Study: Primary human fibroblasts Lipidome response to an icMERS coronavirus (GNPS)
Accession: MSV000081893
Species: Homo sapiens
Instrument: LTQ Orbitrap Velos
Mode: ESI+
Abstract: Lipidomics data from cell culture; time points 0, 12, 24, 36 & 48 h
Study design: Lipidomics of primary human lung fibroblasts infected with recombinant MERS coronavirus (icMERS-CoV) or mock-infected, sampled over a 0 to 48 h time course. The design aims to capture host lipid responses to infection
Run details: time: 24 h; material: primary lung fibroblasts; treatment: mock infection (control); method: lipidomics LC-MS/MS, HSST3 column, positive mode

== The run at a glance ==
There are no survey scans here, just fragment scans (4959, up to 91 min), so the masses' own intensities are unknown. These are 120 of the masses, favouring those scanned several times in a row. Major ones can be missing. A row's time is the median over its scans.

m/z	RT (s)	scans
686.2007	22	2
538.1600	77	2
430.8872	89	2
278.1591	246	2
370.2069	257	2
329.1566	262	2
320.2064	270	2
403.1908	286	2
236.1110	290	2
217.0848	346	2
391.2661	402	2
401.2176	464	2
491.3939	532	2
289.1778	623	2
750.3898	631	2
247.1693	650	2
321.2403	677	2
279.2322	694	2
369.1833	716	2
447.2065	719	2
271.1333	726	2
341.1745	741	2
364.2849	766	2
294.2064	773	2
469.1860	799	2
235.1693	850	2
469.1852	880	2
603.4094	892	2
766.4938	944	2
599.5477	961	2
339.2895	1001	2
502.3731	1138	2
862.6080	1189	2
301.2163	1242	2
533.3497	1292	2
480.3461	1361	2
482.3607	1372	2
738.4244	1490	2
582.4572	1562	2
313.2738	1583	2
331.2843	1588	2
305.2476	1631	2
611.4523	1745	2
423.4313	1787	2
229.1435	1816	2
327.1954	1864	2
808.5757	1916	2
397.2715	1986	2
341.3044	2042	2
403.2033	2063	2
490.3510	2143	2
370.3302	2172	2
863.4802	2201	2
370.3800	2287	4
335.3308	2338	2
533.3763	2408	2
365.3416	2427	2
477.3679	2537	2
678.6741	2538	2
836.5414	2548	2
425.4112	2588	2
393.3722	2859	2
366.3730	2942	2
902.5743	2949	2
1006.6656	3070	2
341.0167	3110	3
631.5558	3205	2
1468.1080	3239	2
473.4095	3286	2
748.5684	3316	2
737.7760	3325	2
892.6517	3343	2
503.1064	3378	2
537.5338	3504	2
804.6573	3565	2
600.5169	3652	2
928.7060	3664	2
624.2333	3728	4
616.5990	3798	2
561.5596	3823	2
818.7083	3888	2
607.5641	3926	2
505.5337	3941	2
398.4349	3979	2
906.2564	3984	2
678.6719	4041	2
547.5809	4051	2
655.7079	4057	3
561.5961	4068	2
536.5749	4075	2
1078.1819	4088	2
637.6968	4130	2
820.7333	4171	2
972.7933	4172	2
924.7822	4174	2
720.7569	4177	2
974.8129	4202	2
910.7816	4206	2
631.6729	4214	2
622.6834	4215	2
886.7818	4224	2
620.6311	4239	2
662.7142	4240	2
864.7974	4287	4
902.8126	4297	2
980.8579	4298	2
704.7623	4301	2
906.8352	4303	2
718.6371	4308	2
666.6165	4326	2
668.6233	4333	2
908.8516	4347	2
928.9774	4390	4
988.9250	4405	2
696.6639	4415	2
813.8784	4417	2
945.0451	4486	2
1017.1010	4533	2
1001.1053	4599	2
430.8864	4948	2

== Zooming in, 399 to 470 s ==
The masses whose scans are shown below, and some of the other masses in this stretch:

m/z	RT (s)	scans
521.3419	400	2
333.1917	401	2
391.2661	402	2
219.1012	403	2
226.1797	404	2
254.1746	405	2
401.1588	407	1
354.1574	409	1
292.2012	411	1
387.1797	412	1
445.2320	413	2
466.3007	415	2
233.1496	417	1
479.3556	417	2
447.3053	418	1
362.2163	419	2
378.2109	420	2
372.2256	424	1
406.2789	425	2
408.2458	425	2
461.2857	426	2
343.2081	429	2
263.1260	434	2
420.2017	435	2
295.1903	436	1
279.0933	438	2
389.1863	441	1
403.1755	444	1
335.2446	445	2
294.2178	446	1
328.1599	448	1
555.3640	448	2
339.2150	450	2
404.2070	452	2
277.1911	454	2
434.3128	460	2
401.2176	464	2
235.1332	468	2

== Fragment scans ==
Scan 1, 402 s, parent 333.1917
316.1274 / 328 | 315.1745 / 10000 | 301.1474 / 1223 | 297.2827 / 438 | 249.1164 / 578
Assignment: The ion is C17H25N4O3+. This scan alone may not settle the call. Much of the strong signal is not assigned to this ion.

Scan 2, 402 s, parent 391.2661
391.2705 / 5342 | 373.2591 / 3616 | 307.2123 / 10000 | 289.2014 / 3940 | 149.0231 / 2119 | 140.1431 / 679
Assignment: Assigned ions: 373.2591 C21H33N4O2+, 307.2123 C16H27N4O2+, 289.2014 C16H25N4O+. Ion C21H35N4O3+, likely [M+H]+ of C21H34N4O3; structure open. Estimated probability 0.93.
Candidates for C21H34N4O3 [M+H]+, with the chance of each:
CCCCC(=O)Nc1cc(NC(=O)CCCC)c(NC(=O)CCCC)cc1N (in silico) (0.13)
CC(C)(C)C(=O)Nc1cc(NC(=O)C(C)(C)C)c(NC(=O)C(C)(C)C)cc1N (in silico) (0.05)
something else (0.82)

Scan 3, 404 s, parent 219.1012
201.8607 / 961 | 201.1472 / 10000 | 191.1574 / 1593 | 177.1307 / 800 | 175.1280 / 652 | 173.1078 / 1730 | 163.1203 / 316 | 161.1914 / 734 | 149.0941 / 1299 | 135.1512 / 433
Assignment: The ion is C13H15O3+. This scan alone may not settle the call. Much of the strong signal is not assigned to this ion.

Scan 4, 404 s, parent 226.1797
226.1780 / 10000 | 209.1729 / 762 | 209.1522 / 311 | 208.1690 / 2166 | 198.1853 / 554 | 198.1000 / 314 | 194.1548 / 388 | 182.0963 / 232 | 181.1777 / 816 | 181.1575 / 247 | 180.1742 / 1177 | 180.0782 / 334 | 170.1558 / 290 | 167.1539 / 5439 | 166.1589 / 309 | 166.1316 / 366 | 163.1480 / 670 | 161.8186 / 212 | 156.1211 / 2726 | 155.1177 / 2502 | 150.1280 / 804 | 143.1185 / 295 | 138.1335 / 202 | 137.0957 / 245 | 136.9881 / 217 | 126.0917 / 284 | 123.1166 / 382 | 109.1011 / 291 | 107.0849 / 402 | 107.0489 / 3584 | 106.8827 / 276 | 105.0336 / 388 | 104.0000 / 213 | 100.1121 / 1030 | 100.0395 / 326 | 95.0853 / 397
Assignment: Losses from the precursor: H2O to 208.1690, CO to 198.1853, CH2O2 to 180.1742. Assigned product ions: 208.1690 C13H22NO+, 180.1742 C12H22N+, 107.0489 C7H7O+, 100.1121 C6H14N+. Ion C13H24NO2+, likely [M+H]+ of C13H23NO2; structure open.

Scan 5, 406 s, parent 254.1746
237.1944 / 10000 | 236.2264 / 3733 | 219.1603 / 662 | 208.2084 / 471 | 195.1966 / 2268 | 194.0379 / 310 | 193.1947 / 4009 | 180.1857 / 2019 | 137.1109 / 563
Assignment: The ion is C14H24NO3+. This scan alone may not settle the call. Much of the strong signal is not assigned to this ion.

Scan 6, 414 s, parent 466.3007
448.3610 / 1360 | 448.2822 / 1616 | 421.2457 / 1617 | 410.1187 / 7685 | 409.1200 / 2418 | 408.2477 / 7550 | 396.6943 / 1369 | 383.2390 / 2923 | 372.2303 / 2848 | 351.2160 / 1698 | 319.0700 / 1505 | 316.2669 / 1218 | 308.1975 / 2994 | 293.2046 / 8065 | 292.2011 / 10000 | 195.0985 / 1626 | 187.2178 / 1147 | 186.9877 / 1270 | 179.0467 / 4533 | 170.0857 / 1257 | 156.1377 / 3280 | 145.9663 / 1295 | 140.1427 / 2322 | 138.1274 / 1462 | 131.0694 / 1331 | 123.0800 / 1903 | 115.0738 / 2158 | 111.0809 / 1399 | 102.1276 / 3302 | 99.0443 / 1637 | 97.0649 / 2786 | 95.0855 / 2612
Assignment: Losses from the precursor: C2H7N to 421.2457. Low-mass fragments fit 140.1427 C9H18N+, 102.1276 C6H16N+.

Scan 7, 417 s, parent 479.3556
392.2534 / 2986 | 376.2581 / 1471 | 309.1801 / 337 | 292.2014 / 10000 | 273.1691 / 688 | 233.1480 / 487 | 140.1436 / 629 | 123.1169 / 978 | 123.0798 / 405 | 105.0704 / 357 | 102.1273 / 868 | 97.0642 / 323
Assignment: Low-mass fragments fit 140.1436 C9H18N+, 123.1169 C9H15+, 102.1273 C6H16N+.

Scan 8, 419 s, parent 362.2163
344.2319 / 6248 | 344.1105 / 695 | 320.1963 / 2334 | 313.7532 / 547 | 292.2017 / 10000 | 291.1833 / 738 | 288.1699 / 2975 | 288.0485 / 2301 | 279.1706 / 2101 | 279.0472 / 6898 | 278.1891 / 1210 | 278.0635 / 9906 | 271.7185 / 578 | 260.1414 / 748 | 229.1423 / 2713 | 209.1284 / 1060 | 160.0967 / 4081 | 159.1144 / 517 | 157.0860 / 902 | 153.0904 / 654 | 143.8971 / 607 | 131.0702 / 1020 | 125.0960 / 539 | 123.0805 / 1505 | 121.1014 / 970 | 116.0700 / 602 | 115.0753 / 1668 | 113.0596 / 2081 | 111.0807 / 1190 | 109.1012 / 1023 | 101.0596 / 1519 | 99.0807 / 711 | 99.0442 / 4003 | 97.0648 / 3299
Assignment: Low-mass fragments fit 121.1014 C9H13+, 116.0700 C5H10NO2+, 109.1012 C8H13+.

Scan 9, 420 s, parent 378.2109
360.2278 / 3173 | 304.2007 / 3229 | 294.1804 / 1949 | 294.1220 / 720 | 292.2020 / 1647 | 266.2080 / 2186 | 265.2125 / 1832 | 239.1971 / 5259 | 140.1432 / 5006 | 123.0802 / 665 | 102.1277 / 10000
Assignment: Low-mass fragments fit 140.1432 C9H18N+, 102.1277 C6H16N+.

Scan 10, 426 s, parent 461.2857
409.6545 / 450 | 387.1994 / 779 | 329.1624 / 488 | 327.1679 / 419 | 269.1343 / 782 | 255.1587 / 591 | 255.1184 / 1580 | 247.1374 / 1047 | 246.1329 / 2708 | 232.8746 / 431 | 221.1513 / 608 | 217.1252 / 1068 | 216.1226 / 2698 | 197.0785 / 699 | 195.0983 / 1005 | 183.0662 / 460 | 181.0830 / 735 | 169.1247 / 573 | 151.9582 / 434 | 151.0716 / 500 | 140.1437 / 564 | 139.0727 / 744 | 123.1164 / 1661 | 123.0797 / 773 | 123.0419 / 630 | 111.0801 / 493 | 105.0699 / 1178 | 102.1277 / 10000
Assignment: Low-mass fragments fit 140.1437 C9H18N+, 105.0699 C8H9+, 102.1277 C6H16N+.

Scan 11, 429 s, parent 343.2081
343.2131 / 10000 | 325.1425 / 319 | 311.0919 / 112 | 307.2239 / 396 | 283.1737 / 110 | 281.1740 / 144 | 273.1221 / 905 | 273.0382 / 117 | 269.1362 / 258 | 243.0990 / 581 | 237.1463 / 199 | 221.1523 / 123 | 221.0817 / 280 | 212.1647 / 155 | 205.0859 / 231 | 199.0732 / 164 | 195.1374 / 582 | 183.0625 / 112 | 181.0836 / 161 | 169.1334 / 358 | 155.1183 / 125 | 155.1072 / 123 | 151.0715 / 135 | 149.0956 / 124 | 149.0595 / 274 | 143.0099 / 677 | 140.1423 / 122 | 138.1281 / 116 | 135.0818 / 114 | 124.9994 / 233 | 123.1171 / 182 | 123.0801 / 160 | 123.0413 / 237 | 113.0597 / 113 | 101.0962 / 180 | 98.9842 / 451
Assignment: Low-mass fragments fit 140.1423 C9H18N+, 138.1281 C9H16N+, 123.1171 C9H15+.

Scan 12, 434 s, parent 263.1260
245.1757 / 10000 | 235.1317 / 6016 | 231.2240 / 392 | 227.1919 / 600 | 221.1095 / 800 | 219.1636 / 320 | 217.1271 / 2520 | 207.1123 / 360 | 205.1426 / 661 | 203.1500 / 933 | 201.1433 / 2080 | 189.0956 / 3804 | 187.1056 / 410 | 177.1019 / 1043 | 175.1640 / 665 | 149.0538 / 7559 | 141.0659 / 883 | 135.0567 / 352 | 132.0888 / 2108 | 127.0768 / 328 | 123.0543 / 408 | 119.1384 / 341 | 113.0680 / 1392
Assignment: Losses from the precursor: CO to 235.1317. The ion is C15H19O4+. This scan alone may not settle the call. Much of the strong signal is not assigned to this ion.

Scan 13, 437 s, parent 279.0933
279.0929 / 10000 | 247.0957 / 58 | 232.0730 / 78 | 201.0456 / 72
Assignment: Losses from the precursor: C6H6 to 201.0456. Best ion formula, uncertain: C18H16OP+.

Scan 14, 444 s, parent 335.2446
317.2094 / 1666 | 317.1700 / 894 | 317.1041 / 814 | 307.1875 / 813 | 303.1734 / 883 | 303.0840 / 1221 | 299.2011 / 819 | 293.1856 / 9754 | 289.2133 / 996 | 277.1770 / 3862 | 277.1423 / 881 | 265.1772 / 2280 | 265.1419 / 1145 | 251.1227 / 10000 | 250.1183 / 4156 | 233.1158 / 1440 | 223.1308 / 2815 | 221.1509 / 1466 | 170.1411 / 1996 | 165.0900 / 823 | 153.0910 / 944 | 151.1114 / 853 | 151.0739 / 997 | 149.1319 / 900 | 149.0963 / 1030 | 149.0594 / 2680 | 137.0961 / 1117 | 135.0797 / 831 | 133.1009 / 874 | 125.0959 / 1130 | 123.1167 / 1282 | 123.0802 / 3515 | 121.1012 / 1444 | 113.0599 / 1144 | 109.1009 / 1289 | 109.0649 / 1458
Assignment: Low-mass fragments fit 121.1012 C9H13+.

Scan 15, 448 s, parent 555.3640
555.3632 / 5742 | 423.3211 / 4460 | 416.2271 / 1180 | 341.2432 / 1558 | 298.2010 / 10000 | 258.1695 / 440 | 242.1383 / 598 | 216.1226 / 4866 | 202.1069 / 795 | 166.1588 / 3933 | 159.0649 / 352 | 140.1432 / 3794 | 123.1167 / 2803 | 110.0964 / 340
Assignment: Losses from the precursor: C5H8O4 to 423.3211. Low-mass fragments fit 140.1432 C9H18N+.

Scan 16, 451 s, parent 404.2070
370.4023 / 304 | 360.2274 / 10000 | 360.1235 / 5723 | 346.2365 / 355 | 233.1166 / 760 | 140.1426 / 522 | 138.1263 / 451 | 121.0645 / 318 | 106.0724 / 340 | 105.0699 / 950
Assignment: Best ion formula, uncertain: C22H30NO6+. This scan alone may not settle the call. Much of the strong signal is not assigned to this ion.

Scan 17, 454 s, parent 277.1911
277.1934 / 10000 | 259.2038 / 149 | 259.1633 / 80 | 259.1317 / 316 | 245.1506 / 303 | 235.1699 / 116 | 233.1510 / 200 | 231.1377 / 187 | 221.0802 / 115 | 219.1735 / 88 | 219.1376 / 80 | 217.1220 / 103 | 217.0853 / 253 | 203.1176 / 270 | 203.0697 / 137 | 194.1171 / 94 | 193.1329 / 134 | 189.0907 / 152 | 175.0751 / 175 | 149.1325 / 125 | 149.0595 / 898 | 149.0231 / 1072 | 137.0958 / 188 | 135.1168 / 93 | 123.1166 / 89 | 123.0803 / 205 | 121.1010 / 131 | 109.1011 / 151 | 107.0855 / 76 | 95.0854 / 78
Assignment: Low-mass fragments fit 149.1325 C11H17+, 135.1168 C10H15+, 107.0855 C8H11+. Ranked ion formulas (unconfirmed): C14H30O3P+, score 0.10.

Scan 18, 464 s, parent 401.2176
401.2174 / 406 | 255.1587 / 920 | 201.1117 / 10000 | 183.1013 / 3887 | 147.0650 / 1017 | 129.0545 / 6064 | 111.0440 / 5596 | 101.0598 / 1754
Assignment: Fragment formulas: 201.1117 C10H17O4+, 183.1013 C10H15O3+, 147.0650 C6H11O4+, 129.0545 C6H9O3+, 111.0440 C6H7O2+, 101.0598 C5H9O2+. The ion is C20H33O8+. Estimated probability 1.00. Likely class: Carboxylic acids and derivatives.

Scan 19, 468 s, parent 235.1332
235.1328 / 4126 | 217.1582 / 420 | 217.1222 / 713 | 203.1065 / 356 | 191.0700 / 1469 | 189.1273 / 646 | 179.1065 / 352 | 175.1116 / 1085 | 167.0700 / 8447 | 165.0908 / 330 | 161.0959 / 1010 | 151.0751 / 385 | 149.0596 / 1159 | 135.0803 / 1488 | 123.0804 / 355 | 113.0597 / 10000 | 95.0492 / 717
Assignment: Fragment formulas: 191.0700 C11H11O3+, 167.0700 C9H11O3+, 135.0803 C9H11O+, 113.0597 C6H9O2+. Ion C14H19O3+, likely [M+H]+ of C14H18O3; structure open. Estimated probability 0.92.

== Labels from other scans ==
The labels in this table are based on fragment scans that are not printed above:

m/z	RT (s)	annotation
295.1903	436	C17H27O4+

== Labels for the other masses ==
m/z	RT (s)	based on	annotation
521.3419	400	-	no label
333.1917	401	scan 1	probably C17H25N4O3+ (the spectrum may be mixed)
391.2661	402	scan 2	probably C21H34N4O3 [M+H]+
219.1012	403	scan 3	probably C13H15O3+ (the spectrum may be mixed)
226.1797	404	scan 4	probably C13H23NO2 [M+H]+
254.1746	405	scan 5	probably C14H24NO3+ (the spectrum may be mixed)
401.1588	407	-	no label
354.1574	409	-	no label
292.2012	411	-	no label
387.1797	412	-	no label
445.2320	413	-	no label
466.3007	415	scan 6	no label
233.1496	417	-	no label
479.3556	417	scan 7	no label
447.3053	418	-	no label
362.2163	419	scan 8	no label
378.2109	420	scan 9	no label
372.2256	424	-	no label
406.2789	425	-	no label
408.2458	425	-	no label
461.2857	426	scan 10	no label
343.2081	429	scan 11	no label
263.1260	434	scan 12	probably C15H19O4+ (the spectrum may be mixed)
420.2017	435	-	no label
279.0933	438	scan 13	tentatively C18H16OP+
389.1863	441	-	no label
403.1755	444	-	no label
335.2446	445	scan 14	no label
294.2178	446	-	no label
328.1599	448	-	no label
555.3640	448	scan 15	no label
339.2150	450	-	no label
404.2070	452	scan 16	tentatively C22H30NO6+ (the spectrum may be mixed)
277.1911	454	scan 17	no label
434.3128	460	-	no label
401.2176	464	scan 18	C20H33O8+
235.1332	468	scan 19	probably C14H18O3 [M+H]+